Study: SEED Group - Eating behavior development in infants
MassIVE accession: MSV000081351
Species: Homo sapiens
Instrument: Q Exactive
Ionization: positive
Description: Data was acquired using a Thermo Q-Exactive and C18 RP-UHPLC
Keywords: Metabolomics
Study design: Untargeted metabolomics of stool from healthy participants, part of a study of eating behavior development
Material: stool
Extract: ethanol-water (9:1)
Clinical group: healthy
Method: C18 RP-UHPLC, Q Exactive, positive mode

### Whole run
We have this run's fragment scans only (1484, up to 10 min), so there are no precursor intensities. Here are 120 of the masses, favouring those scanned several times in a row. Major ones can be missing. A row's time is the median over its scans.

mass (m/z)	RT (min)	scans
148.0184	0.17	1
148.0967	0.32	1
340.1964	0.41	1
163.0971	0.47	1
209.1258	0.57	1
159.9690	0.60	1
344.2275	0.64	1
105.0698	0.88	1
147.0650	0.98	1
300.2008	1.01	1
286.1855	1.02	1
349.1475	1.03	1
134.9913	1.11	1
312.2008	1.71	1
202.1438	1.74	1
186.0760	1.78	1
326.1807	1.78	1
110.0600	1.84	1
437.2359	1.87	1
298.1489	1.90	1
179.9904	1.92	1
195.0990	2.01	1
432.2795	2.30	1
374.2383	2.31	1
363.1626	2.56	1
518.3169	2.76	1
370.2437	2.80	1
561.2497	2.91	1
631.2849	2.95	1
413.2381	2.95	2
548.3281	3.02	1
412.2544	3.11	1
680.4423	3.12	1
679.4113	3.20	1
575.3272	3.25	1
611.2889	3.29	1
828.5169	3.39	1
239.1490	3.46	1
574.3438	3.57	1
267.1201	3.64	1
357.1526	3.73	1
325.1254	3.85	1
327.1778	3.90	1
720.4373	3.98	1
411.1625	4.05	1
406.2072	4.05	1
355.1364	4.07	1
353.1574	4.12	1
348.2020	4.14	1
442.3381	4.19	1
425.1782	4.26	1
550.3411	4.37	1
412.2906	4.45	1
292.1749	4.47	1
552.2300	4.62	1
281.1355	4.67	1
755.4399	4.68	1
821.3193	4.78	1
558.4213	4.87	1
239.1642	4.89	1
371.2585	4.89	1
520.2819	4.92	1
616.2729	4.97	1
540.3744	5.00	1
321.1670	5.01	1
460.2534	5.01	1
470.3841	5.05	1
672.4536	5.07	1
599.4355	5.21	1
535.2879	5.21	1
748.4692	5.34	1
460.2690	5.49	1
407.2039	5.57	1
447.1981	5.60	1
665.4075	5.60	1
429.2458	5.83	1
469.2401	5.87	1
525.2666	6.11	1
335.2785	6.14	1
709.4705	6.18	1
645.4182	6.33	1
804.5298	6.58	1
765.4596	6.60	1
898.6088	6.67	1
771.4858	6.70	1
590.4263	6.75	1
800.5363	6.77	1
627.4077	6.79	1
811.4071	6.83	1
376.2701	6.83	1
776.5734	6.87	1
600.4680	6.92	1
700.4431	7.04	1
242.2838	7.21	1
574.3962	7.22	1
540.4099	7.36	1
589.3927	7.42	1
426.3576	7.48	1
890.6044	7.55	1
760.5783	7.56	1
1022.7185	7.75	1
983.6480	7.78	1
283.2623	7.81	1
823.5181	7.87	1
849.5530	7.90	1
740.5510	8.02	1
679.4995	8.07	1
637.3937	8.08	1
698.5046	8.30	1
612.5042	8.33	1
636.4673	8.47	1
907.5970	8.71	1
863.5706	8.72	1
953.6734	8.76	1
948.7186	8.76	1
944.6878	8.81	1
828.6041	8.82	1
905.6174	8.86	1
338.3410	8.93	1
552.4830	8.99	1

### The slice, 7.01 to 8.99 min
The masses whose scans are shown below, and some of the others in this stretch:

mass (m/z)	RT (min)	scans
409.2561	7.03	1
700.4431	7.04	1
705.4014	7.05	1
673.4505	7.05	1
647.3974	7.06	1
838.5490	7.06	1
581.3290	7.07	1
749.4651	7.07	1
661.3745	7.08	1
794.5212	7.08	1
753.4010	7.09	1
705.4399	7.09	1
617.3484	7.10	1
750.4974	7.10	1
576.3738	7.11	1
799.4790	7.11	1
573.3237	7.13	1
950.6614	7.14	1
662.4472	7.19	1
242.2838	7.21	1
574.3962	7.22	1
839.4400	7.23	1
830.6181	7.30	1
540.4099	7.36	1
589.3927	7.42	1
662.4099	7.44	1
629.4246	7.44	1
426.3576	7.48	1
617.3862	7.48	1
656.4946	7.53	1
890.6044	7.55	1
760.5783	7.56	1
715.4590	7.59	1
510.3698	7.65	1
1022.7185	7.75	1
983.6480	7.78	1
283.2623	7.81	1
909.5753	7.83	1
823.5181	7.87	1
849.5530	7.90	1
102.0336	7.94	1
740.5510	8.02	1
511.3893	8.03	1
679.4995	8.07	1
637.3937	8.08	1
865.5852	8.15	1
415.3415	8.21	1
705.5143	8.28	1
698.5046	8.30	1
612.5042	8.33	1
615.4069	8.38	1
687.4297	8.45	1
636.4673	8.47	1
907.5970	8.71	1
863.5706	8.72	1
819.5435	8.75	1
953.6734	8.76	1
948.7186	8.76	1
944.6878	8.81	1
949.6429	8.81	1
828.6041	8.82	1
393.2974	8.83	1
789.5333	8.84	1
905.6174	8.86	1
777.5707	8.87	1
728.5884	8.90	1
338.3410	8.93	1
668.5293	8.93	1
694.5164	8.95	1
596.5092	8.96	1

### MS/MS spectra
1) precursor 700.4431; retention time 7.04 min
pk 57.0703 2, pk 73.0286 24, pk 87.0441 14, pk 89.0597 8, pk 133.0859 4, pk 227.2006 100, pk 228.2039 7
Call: Small ions: 89.0597 C4H9O2+, 87.0441 C4H7O2+, 73.0286 C3H5O2+. Tentative formulas, best first: C40H62NO9+ 0.15. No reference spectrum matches.

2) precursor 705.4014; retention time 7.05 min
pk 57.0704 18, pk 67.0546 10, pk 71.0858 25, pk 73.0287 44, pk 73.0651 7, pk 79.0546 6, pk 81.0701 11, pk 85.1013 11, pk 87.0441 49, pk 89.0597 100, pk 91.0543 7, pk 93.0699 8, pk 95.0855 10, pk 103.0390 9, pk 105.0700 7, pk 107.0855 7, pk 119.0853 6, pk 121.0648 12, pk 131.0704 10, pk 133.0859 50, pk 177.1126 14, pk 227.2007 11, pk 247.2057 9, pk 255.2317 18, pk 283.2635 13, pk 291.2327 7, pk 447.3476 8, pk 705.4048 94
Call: Small ions: 131.0704 C6H11O3+, 121.0648 C8H9O+, 119.0853 C9H11+, 107.0855 C8H11+, 105.0700 C8H9+, 103.0390 C4H7O3+, 95.0855 C7H11+, 93.0699 C7H9+, 91.0543 C7H7+, 89.0597 C4H9O2+, 87.0441 C4H7O2+, 85.1013 C6H13+, 81.0701 C6H9+, 79.0546 C6H7+, 73.0651 C4H9O+, 73.0287 C3H5O2+, 71.0858 C5H11+, 67.0546 C5H7+, 57.0704 C4H9+. Tentative formulas, best first: C30H61N2O16+ 0.14; C42H57O9+ 0.11. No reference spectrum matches.

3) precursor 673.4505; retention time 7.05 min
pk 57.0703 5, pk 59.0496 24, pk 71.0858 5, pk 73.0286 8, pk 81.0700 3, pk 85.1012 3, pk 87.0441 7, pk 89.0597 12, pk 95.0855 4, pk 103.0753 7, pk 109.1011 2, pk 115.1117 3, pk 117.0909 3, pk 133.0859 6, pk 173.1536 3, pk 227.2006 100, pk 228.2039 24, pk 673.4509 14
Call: Tentative composition C34H66NaO11+. Another ion of the same compound would help confirm this. (p = 0.55).
Annotated peaks:
  673.4509: precursor
  227.2006: C14H27O2+
  103.0753: C5H11O2+
  89.0597: C4H9O2+
  87.0441: C4H7O2+
  73.0286: C3H5O2+
  71.0858: C5H11+
  59.0496: C3H7O+
  57.0703: C4H9+

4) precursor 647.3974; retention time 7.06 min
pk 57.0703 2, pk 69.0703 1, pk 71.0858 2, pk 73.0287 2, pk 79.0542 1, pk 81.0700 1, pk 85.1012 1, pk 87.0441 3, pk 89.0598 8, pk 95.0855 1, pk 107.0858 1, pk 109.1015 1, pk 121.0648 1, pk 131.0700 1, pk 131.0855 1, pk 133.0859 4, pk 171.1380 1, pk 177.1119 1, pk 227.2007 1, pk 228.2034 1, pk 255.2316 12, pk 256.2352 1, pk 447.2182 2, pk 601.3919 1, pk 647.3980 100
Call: Ion C31H60NaO12+, likely [M+Na]+ of C31H60O12; structure open. Another ion of the same compound would help confirm this. (p = 0.83).
Annotated peaks:
  647.3980: precursor
  601.3919: C30H58NaO10+ loss of CH2O2
  255.2316: C16H31O2+
  227.2007: C14H27O2+
  177.1119: C8H17O4+
  171.1380: C10H19O2+
  131.0855: C10H11+
  131.0700: C6H11O3+
  121.0648: C8H9O+
  109.1015: C8H13+
  107.0858: C8H11+
  95.0855: C7H11+
  89.0598: C4H9O2+
  87.0441: C4H7O2+
  85.1012: C6H13+
  81.0700: C6H9+
  79.0542: C6H7+
  73.0287: C3H5O2+
  71.0858: C5H11+
  69.0703: C5H9+
  57.0703: C4H9+

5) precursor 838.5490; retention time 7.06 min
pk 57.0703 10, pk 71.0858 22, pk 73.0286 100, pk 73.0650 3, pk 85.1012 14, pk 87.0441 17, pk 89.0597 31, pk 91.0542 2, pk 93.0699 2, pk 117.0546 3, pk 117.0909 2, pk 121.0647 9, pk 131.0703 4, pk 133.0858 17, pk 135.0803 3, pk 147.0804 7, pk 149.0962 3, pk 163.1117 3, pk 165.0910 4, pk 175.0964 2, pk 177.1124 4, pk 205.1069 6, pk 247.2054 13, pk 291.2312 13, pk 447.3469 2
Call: Tentative composition C42H80NO15+. (p = 0.56).
Annotated peaks:
  291.2312: C19H31O2+
  247.2054: C17H27O+
  205.1069: C9H17O5+
  165.0910: C10H13O2+
  147.0804: C10H11O+
  131.0703: C6H11O3+
  121.0647: C8H9O+
  89.0597: C4H9O2+
  87.0441: C4H7O2+
  85.1012: C6H13+
  73.0286: C3H5O2+
  71.0858: C5H11+
  57.0703: C4H9+

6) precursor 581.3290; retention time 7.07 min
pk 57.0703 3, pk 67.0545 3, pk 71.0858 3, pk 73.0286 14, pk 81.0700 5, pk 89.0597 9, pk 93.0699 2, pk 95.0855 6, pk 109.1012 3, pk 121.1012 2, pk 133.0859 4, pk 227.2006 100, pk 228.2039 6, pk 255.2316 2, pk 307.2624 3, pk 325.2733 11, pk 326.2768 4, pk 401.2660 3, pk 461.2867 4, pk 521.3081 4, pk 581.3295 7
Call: Ion C29H50NaO10+, likely [M+Na]+ of C29H50O10; structure open. Another ion of the same compound would help confirm this. (p = 0.70).
Annotated peaks:
  581.3295: precursor
  521.3081: C27H46NaO8+ loss of C2H4O2
  325.2733: C20H37O3+
  227.2006: C14H27O2+
  95.0855: C7H11+
  89.0597: C4H9O2+
  81.0700: C6H9+
  73.0286: C3H5O2+

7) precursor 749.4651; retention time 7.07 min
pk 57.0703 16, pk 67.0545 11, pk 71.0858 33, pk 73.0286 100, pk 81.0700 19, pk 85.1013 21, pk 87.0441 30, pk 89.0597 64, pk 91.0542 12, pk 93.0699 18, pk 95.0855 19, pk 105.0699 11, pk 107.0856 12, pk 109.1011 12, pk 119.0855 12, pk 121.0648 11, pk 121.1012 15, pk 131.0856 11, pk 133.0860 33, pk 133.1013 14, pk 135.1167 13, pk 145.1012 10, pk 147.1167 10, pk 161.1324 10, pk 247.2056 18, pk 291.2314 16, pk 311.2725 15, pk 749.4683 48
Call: Ion C36H70NaO14+, likely [M+Na]+ of C36H70O14; structure open. Another ion of the same compound would help confirm this. (p = 0.79).
Annotated peaks:
  749.4683: precursor
  311.2725: C23H35+
  291.2314: C19H31O2+
  247.2056: C17H27O+
  161.1324: C12H17+
  147.1167: C11H15+
  145.1012: C11H13+
  135.1167: C10H15+
  131.0856: C10H11+
  121.1012: C9H13+
  121.0648: C8H9O+
  119.0855: C9H11+
  109.1011: C8H13+
  107.0856: C8H11+
  105.0699: C8H9+
  95.0855: C7H11+
  93.0699: C7H9+
  91.0542: C7H7+
  89.0597: C4H9O2+
  87.0441: C4H7O2+
  85.1013: C6H13+
  81.0700: C6H9+
  73.0286: C3H5O2+
  71.0858: C5H11+
  67.0545: C5H7+
  57.0703: C4H9+

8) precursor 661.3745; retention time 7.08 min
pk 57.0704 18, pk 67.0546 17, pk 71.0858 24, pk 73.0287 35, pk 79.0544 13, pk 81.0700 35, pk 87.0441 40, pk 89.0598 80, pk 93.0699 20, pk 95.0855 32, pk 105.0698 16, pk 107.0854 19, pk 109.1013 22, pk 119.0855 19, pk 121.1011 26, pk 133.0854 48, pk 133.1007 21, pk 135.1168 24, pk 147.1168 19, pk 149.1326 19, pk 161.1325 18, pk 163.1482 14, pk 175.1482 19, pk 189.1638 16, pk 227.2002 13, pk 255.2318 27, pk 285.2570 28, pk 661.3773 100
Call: Small ions: 163.1482 C12H19+, 161.1325 C12H17+, 149.1326 C11H17+, 147.1168 C11H15+, 135.1168 C10H15+, 121.1011 C9H13+, 119.0855 C9H11+, 109.1013 C8H13+, 107.0854 C8H11+, 105.0698 C8H9+, 95.0855 C7H11+, 93.0699 C7H9+, 89.0598 C4H9O2+, 87.0441 C4H7O2+, 81.0700 C6H9+, 79.0544 C6H7+, 73.0287 C3H5O2+, 71.0858 C5H11+, 67.0546 C5H7+, 57.0704 C4H9+. Tentative formulas, best first: C40H53O8+ 0.19. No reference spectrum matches.

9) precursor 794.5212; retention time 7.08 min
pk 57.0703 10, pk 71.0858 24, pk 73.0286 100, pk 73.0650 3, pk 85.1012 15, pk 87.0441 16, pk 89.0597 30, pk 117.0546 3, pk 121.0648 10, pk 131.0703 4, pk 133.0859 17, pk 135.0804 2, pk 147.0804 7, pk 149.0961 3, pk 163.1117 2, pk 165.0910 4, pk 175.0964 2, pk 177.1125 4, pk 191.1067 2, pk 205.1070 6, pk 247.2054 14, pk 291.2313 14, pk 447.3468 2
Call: Small ions: 121.0648 C8H9O+, 89.0597 C4H9O2+, 87.0441 C4H7O2+, 85.1012 C6H13+, 73.0286 C3H5O2+, 71.0858 C5H11+, 57.0703 C4H9+. No confident formula. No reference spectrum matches.

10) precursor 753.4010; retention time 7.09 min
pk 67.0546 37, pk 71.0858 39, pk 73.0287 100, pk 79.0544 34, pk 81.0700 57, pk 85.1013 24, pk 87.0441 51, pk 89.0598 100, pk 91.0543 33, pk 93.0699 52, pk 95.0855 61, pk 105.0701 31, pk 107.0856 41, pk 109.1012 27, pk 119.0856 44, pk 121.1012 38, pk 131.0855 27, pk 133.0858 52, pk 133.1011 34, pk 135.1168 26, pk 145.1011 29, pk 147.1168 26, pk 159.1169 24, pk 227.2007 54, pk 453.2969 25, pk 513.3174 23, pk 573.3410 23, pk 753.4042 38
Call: Small ions: 159.1169 C12H15+, 147.1168 C11H15+, 145.1011 C11H13+, 135.1168 C10H15+, 131.0855 C10H11+, 121.1012 C9H13+, 119.0856 C9H11+, 109.1012 C8H13+, 107.0856 C8H11+, 105.0701 C8H9+, 95.0855 C7H11+, 93.0699 C7H9+, 91.0543 C7H7+, 89.0598 C4H9O2+, 87.0441 C4H7O2+, 85.1013 C6H13+, 81.0700 C6H9+, 79.0544 C6H7+, 73.0287 C3H5O2+, 71.0858 C5H11+, 67.0546 C5H7+. Tentative formulas, best first: C34H61N2O16+ 0.29. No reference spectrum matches.

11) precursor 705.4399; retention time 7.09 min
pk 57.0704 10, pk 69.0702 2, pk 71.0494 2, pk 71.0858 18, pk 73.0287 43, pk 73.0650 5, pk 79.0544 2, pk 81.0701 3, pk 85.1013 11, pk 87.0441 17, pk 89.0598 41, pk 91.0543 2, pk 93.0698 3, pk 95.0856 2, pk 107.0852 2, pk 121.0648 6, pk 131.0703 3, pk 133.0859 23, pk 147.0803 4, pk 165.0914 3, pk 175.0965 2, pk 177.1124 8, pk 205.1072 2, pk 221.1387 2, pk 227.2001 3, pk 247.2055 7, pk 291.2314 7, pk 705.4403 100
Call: Tentative composition C34H66NaO13+. (p = 0.81).
Annotated peaks:
  705.4403: precursor
  291.2314: C19H31O2+
  247.2055: C17H27O+
  227.2001: C14H27O2+
  221.1387: C10H21O5+
  205.1072: C9H17O5+
  177.1124: C8H17O4+
  175.0965: C8H15O4+
  165.0914: C10H13O2+
  147.0803: C10H11O+
  131.0703: C6H11O3+
  121.0648: C8H9O+
  107.0852: C8H11+
  95.0856: C7H11+
  93.0698: C7H9+
  91.0543: C7H7+
  89.0598: C4H9O2+
  87.0441: C4H7O2+
  85.1013: C6H13+
  81.0701: C6H9+
  79.0544: C6H7+
  73.0650: C4H9O+
  73.0287: C3H5O2+
  71.0858: C5H11+
  71.0494: C4H7O+
  69.0702: C5H9+
  57.0704: C4H9+
Possible structures for C34H66O13 [M+Na]+ (probability):
  CCCCCCCCCCCCCC(=O)OCCOCCOCCOCCOCCOCCOCCOCCOCCOCC(=O)O (in silico) 9%
  CCCCCCCCCCCC(=O)OCCOCCOCCOCCOCCOCCOCCOCCOCCOCCOC(C)=O 5%
  CCCCCCCCCC(=O)OCCOCCOCCOCCOCCOCCOCCOCCOCCOCCOC(=O)CCC 3%
  not listed 83%

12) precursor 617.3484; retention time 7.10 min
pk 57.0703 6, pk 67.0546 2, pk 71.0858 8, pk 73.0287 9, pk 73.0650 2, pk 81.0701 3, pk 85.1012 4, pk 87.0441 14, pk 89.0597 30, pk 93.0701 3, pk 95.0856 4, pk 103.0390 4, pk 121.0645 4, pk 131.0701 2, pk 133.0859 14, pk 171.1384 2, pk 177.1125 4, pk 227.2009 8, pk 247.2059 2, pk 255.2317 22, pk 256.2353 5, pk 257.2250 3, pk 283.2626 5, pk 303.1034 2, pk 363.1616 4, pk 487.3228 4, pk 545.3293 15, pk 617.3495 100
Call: Small ions: 171.1384 C10H19O2+, 131.0701 C6H11O3+, 121.0645 C8H9O+, 103.0390 C4H7O3+, 95.0856 C7H11+, 93.0701 C7H9+, 89.0597 C4H9O2+, 87.0441 C4H7O2+, 85.1012 C6H13+, 81.0701 C6H9+, 73.0650 C4H9O+, 73.0287 C3H5O2+, 71.0858 C5H11+, 67.0546 C5H7+, 57.0703 C4H9+. Tentative formulas, best first: C26H53N2O14+ 0.35. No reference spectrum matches.

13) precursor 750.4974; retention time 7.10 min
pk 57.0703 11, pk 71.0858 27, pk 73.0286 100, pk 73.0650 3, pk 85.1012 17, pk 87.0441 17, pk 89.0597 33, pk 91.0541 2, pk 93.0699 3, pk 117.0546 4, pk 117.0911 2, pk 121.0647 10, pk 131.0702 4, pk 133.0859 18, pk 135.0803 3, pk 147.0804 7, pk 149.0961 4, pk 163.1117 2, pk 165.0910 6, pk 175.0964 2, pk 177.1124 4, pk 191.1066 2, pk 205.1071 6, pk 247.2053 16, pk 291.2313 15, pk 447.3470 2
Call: Ion C38H72NO13+, likely [M+NH4]+ of C38H68O13; structure open. (p = 0.83). Class: Phenol ethers.
Annotated peaks:
  291.2313: C19H31O2+
  247.2053: C17H27O+
  205.1071: C9H17O5+
  177.1124: C8H17O4+
  165.0910: C10H13O2+
  147.0804: C10H11O+
  131.0702: C6H11O3+
  121.0647: C8H9O+
  89.0597: C4H9O2+
  87.0441: C4H7O2+
  85.1012: C6H13+
  73.0286: C3H5O2+
  71.0858: C5H11+
  57.0703: C4H9+
Possible structures for C38H68O13 [M+NH4]+ (probability):
  CCCCCCCCCc1ccc(OCCOCCOCCOCCOCCOCCOCCOCCOCCOCCOCCC(=O)O)cc1 13%
  CCCCCCCCCc1ccc(OCCOCCOCCOCCOCCOCCOCCOCCOCCOCCOCC(=O)OC)cc1 10%
  CCCCCCCCCc1ccc(OCCOCCOCCOCCOCCOCCOCCOCCOCCOCCOCCOC=O)cc1 (in silico) 10%
  not listed 67%

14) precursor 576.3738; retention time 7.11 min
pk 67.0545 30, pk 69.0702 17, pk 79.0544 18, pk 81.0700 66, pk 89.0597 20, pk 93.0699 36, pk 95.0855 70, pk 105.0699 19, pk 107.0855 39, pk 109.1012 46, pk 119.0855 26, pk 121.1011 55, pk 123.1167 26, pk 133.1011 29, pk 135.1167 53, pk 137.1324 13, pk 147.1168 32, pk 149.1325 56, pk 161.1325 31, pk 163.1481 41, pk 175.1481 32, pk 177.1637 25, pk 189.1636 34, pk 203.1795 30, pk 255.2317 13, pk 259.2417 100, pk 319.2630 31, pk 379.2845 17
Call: Comes out with scan 6, and the two masses fit one molecule, C29H50O10, as [M+Na]+ there and [M+NH4]+ here. The ion is then C29H54NO10+.
Annotated peaks:
  379.2845: C23H39O4+
  319.2630: C21H35O2+
  259.2417: C19H31+
  255.2317: C16H31O2+
  203.1795: C15H23+
  189.1636: C14H21+
  177.1637: C13H21+
  175.1481: C13H19+
  163.1481: C12H19+
  161.1325: C12H17+
  149.1325: C11H17+
  147.1168: C11H15+
  137.1324: C10H17+
  135.1167: C10H15+
  123.1167: C9H15+
  121.1011: C9H13+
  119.0855: C9H11+
  109.1012: C8H13+
  107.0855: C8H11+
  105.0699: C8H9+
  95.0855: C7H11+
  93.0699: C7H9+
  89.0597: C4H9O2+
  81.0700: C6H9+
  79.0544: C6H7+
  69.0702: C5H9+
  67.0545: C5H7+

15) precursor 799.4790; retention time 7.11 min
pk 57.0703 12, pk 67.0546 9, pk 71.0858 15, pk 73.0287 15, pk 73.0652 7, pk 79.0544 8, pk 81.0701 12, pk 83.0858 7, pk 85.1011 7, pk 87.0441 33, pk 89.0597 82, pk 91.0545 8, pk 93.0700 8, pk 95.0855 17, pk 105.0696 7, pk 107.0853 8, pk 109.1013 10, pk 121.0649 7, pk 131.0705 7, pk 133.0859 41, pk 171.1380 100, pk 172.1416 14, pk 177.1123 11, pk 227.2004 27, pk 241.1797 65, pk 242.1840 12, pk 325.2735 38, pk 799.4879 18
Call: Tentative composition C40H72NaO14+. Another ion of the same compound would help confirm this. (p = 0.70).
Annotated peaks:
  799.4879: precursor
  325.2735: C20H37O3+
  241.1797: C14H25O3+
  227.2004: C14H27O2+
  177.1123: C8H17O4+
  171.1380: C10H19O2+
  131.0705: C6H11O3+
  121.0649: C8H9O+
  109.1013: C8H13+
  107.0853: C8H11+
  105.0696: C8H9+
  95.0855: C7H11+
  93.0700: C7H9+
  91.0545: C7H7+
  89.0597: C4H9O2+
  87.0441: C4H7O2+
  85.1011: C6H13+
  83.0858: C6H11+
  81.0701: C6H9+
  79.0544: C6H7+
  73.0652: C4H9O+
  73.0287: C3H5O2+
  71.0858: C5H11+
  67.0546: C5H7+
  57.0703: C4H9+

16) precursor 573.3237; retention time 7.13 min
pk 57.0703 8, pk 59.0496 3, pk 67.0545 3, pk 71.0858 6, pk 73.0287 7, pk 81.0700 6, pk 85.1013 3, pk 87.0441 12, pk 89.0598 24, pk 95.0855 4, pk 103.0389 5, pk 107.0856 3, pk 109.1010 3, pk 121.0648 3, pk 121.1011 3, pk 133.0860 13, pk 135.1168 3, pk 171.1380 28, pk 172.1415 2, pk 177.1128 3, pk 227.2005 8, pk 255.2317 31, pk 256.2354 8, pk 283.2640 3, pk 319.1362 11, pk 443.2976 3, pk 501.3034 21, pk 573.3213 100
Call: Small ions: 171.1380 C10H19O2+, 135.1168 C10H15+, 121.1011 C9H13+, 121.0648 C8H9O+, 109.1010 C8H13+, 107.0856 C8H11+, 103.0389 C4H7O3+, 95.0855 C7H11+, 89.0598 C4H9O2+, 87.0441 C4H7O2+, 85.1013 C6H13+, 81.0700 C6H9+, 73.0287 C3H5O2+, 71.0858 C5H11+, 67.0545 C5H7+, 59.0496 C3H7O+, 57.0703 C4H9+. Tentative formulas, best first: C27H50NaO11+ 0.27. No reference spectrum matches.

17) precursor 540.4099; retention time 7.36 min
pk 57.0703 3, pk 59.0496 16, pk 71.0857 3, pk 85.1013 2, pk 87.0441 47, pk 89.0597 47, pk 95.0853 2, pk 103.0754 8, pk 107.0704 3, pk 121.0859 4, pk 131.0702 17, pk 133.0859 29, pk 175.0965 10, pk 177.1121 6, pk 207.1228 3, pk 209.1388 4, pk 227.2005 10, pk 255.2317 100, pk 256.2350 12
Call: Ion C27H58NO9+, likely [M+NH4]+ of C27H54O9; structure open. This scan alone may not settle the call. (p = 0.82).
Annotated peaks:
  255.2317: C16H31O2+
  227.2005: C14H27O2+
  177.1121: C8H17O4+
  175.0965: C8H15O4+
  131.0702: C6H11O3+
  103.0754: C5H11O2+
  89.0597: C4H9O2+
  87.0441: C4H7O2+
  59.0496: C3H7O+
Possible structures for C27H54O9 [M+NH4]+ (probability):
  CCCCCCCCCCCC(=O)OCCOCCOCCOCCOCCOCCOCCOC 26%
  not listed 74%

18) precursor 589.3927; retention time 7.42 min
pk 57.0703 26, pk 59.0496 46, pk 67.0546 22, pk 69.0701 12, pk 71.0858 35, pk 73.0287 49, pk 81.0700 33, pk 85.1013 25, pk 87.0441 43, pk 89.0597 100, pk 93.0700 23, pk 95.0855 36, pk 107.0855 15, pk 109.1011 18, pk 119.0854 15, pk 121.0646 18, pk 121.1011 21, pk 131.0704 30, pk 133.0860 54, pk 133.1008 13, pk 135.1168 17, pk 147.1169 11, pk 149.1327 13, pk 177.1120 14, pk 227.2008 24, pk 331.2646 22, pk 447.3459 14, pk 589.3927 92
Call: Ion C29H58NaO10+, likely [M+Na]+ of C29H58O10; structure open. Another ion of the same compound would help confirm this. (p = 0.86).
Annotated peaks:
  589.3927: precursor
  227.2008: C14H27O2+
  177.1120: C8H17O4+
  149.1327: C11H17+
  147.1169: C11H15+
  135.1168: C10H15+
  131.0704: C6H11O3+
  121.1011: C9H13+
  121.0646: C8H9O+
  119.0854: C9H11+
  109.1011: C8H13+
  107.0855: C8H11+
  95.0855: C7H11+
  93.0700: C7H9+
  89.0597: C4H9O2+
  87.0441: C4H7O2+
  85.1013: C6H13+
  81.0700: C6H9+
  73.0287: C3H5O2+
  71.0858: C5H11+
  69.0701: C5H9+
  67.0546: C5H7+
  59.0496: C3H7O+
  57.0703: C4H9+

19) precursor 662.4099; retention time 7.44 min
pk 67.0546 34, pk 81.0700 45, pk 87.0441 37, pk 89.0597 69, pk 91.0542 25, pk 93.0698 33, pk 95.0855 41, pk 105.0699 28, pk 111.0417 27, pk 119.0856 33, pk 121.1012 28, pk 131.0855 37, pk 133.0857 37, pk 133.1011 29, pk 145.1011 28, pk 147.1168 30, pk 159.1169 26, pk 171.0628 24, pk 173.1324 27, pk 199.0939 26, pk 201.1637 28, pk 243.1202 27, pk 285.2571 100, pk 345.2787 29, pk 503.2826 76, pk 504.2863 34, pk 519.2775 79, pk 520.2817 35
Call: Small ions: 173.1324 C13H17+, 159.1169 C12H15+, 147.1168 C11H15+, 145.1011 C11H13+, 131.0855 C10H11+, 121.1012 C9H13+, 119.0856 C9H11+, 105.0699 C8H9+, 95.0855 C7H11+, 93.0698 C7H9+, 91.0542 C7H7+, 89.0597 C4H9O2+, 87.0441 C4H7O2+, 81.0700 C6H9+, 67.0546 C5H7+. No confident formula. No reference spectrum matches.

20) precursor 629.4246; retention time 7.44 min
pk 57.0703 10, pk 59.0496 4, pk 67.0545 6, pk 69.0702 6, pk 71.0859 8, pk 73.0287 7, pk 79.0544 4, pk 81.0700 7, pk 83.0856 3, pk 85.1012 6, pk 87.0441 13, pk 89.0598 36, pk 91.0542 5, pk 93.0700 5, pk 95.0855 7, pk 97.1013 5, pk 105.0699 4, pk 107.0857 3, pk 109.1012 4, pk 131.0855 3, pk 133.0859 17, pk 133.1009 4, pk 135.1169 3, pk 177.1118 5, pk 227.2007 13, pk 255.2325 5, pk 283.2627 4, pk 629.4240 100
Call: Tentative composition C32H62NaO10+. Another ion of the same compound would help confirm this. (p = 0.55).
Annotated peaks:
  629.4240: precursor
  283.2627: C18H35O2+
  255.2325: C16H31O2+
  227.2007: C14H27O2+
  177.1118: C8H17O4+
  135.1169: C10H15+
  131.0855: C10H11+
  109.1012: C8H13+
  107.0857: C8H11+
  105.0699: C8H9+
  97.1013: C7H13+
  95.0855: C7H11+
  93.0700: C7H9+
  91.0542: C7H7+
  89.0598: C4H9O2+
  87.0441: C4H7O2+
  85.1012: C6H13+
  83.0856: C6H11+
  81.0700: C6H9+
  79.0544: C6H7+
  73.0287: C3H5O2+
  71.0859: C5H11+
  69.0702: C5H9+
  67.0545: C5H7+
  59.0496: C3H7O+
  57.0703: C4H9+

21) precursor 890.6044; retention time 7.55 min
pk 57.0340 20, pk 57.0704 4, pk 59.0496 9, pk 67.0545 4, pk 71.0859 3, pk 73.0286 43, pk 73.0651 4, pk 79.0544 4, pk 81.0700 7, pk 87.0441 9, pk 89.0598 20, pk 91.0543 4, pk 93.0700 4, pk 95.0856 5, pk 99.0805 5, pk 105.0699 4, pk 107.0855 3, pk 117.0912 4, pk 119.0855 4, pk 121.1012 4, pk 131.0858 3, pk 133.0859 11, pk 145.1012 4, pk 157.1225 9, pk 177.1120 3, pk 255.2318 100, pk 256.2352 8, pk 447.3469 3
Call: Small ions: 157.1225 C9H17O2+, 95.0856 C7H11+, 89.0598 C4H9O2+, 87.0441 C4H7O2+, 81.0700 C6H9+, 73.0286 C3H5O2+, 59.0496 C3H7O+, 57.0340 C3H5O+. No confident formula. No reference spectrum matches.

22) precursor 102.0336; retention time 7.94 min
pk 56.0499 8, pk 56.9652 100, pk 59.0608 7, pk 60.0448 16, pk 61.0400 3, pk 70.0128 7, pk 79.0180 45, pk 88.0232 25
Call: No confident formula. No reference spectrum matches.

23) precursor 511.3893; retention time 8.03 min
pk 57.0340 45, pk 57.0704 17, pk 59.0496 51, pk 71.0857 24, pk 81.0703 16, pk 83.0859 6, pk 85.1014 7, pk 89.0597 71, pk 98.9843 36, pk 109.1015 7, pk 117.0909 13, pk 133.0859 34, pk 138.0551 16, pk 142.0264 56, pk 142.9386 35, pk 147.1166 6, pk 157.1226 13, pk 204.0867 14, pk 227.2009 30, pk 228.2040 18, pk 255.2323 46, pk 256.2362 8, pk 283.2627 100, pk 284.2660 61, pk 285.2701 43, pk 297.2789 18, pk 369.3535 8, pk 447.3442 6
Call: Small ions: 157.1226 C9H17O2+, 147.1166 C11H15+, 138.0551 C7H8NO2+, 117.0909 C6H13O2+, 109.1015 C8H13+, 89.0597 C4H9O2+, 85.1014 C6H13+, 83.0859 C6H11+, 81.0703 C6H9+, 71.0857 C5H11+, 59.0496 C3H7O+, 57.0340 C3H5O+. No confident formula. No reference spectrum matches.

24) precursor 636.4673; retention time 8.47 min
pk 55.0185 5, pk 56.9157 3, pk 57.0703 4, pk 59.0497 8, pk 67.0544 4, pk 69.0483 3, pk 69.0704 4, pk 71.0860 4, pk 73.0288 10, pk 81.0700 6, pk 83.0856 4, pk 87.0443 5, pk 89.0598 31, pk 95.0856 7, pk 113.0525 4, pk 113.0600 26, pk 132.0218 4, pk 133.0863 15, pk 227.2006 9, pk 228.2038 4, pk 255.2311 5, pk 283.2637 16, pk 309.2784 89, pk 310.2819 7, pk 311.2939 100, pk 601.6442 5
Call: Tentative formulas, best first: C33H66NO10+ 0.63. Top candidate: [M+NH4]+ of C33H62O10. Under C33H66NO10+: peaks explained: 311.2939 C20H39O2+, 309.2784 C20H37O2+, 283.2637 C18H35O2+, 255.2311 C16H31O2+, 227.2006 C14H27O2+, 113.0600 C6H9O2+, 95.0856 C7H11+, 89.0598 C4H9O2+, 87.0443 C4H7O2+, 81.0700 C6H9+, 73.0288 C3H5O2+, 69.0704 C5H9+, 59.0497 C3H7O+, 57.0703 C4H9+, 55.0185 C3H3O+. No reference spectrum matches.

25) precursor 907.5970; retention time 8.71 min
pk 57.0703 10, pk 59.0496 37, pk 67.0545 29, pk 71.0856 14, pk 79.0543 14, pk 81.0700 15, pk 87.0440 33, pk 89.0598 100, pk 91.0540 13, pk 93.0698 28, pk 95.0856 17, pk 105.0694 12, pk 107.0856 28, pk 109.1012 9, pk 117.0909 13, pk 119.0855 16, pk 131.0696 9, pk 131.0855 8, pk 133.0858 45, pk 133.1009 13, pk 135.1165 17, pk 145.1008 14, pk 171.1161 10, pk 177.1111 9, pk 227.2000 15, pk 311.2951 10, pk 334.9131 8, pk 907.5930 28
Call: Small ions: 145.1008 C11H13+, 135.1165 C10H15+, 131.0855 C10H11+, 119.0855 C9H11+, 117.0909 C6H13O2+, 109.1012 C8H13+, 107.0856 C8H11+, 105.0694 C8H9+, 95.0856 C7H11+, 93.0698 C7H9+, 91.0540 C7H7+, 89.0598 C4H9O2+, 87.0440 C4H7O2+, 81.0700 C6H9+, 79.0543 C6H7+, 71.0856 C5H11+, 67.0545 C5H7+, 59.0496 C3H7O+, 57.0703 C4H9+. No confident formula. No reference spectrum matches.

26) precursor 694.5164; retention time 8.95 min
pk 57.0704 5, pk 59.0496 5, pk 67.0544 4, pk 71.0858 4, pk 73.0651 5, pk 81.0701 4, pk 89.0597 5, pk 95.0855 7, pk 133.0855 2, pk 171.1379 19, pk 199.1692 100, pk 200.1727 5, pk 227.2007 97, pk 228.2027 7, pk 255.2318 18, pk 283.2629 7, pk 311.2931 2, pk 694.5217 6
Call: Tentative formulas, best first: C40H73NO6P+ 0.69. Under C40H73NO6P+: fragments: 283.2629 C18H35O2+, 255.2318 C16H31O2+, 227.2007 C14H27O2+, 199.1692 C12H23O2+, 171.1379 C10H19O2+, 95.0855 C7H11+, 81.0701 C6H9+, 73.0651 C4H9O+, 67.0544 C5H7+, 59.0496 C3H7O+, 57.0704 C4H9+. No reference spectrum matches.

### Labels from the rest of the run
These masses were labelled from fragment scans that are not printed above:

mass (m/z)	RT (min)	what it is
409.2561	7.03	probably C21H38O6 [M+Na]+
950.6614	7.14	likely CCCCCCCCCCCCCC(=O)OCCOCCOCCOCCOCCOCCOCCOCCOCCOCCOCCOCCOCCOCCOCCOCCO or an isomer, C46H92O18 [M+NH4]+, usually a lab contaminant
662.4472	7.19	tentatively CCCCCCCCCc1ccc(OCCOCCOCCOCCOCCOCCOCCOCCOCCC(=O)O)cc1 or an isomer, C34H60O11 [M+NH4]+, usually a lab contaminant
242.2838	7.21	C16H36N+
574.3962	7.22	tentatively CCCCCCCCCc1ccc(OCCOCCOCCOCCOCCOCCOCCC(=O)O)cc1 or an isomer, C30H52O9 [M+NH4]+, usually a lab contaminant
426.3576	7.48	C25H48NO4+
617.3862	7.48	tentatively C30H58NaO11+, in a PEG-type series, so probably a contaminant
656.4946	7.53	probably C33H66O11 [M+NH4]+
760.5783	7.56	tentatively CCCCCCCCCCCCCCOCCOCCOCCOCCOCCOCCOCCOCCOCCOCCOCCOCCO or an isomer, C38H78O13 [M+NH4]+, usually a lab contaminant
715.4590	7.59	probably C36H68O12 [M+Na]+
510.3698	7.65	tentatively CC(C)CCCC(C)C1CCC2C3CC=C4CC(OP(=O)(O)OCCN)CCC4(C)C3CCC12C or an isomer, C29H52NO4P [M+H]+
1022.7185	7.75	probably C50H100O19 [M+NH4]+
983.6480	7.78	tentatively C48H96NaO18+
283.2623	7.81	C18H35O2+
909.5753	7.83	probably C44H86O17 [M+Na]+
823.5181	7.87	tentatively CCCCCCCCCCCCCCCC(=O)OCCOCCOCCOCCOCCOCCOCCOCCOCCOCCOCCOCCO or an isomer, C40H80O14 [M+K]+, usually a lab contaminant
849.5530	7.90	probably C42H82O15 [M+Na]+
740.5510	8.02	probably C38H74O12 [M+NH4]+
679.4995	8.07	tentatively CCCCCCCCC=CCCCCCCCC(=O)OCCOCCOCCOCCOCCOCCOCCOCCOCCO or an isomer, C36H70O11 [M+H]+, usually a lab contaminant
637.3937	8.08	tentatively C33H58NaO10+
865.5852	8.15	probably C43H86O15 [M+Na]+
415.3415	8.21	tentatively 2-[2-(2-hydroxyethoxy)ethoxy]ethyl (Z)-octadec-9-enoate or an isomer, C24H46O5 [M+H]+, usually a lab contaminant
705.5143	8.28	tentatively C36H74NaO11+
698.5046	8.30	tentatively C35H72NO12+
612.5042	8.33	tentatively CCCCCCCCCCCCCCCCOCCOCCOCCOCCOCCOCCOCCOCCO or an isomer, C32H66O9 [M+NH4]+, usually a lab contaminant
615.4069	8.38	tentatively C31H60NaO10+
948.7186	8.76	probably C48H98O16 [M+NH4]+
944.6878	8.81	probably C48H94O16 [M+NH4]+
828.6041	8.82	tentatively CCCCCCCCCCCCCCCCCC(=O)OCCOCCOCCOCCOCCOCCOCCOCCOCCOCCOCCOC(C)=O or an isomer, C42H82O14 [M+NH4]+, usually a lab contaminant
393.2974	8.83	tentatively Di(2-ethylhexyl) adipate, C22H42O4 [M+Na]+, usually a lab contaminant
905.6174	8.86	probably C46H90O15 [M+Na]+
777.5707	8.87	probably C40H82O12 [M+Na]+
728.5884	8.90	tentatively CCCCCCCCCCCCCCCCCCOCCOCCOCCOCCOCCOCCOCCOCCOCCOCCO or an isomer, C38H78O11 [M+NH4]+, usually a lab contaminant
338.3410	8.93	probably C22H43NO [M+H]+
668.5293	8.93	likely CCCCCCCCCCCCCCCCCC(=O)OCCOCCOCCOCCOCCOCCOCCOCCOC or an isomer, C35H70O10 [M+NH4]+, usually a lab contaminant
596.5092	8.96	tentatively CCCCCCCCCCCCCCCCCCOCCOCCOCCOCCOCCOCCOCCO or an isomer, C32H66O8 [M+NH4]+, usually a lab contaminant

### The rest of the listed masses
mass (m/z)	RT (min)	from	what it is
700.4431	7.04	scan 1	no label
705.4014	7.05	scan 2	no label
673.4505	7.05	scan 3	tentatively C34H66NaO11+
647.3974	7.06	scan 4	probably C31H60O12 [M+Na]+, in a PEG-type series, so probably a contaminant
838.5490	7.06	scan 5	tentatively C42H80NO15+, in a PEG-type series, so probably a contaminant
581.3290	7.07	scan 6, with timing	probably [M+Na]+ of the molecule that gives 576.3738 (C29H50O10)
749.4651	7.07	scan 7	probably C36H70O14 [M+Na]+, in a PEG-type series, so probably a contaminant
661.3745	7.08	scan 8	no label
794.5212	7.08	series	likely an ethoxylated polymer, in a series with steps of C2H4O
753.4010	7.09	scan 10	no label
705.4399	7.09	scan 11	tentatively C34H66NaO13+, in a PEG-type series, so probably a contaminant
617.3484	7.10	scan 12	no label
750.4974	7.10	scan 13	probably C38H68O13 [M+NH4]+, in a PEG-type series, so probably a contaminant
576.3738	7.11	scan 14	probably C29H50O10 [M+NH4]+
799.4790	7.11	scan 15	tentatively C40H72NaO14+
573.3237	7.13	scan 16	no label
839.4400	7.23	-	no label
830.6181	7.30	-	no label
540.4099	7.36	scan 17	probably C27H54O9 [M+NH4]+, in a PEG-type series, so probably a contaminant
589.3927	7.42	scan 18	probably C29H58O10 [M+Na]+
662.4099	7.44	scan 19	no label
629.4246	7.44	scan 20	tentatively C32H62NaO10+
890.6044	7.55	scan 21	no label
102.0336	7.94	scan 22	no label
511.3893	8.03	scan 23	no label
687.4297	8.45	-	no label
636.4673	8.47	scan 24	no label
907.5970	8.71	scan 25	no label
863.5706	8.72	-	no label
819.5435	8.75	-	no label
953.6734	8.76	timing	probably [M+Na]+ of the molecule that gives 948.7186 (C48H98O16)
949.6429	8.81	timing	probably [M+Na]+ of the molecule that gives 944.6878 (C48H94O16)
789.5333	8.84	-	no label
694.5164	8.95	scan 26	no label

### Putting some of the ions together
- At 7.11 min, 2 masses probably come from one molecule, C29H50O10: 576.3738 [M+NH4]+ and 581.3290 [M+Na]+.
- At 8.76 min, 2 masses probably come from one molecule, C48H98O16: 948.7186 [M+NH4]+ and 953.6734 [M+Na]+.
- At 8.81 min, 2 masses probably come from one molecule, C48H94O16: 944.6878 [M+NH4]+ and 949.6429 [M+Na]+.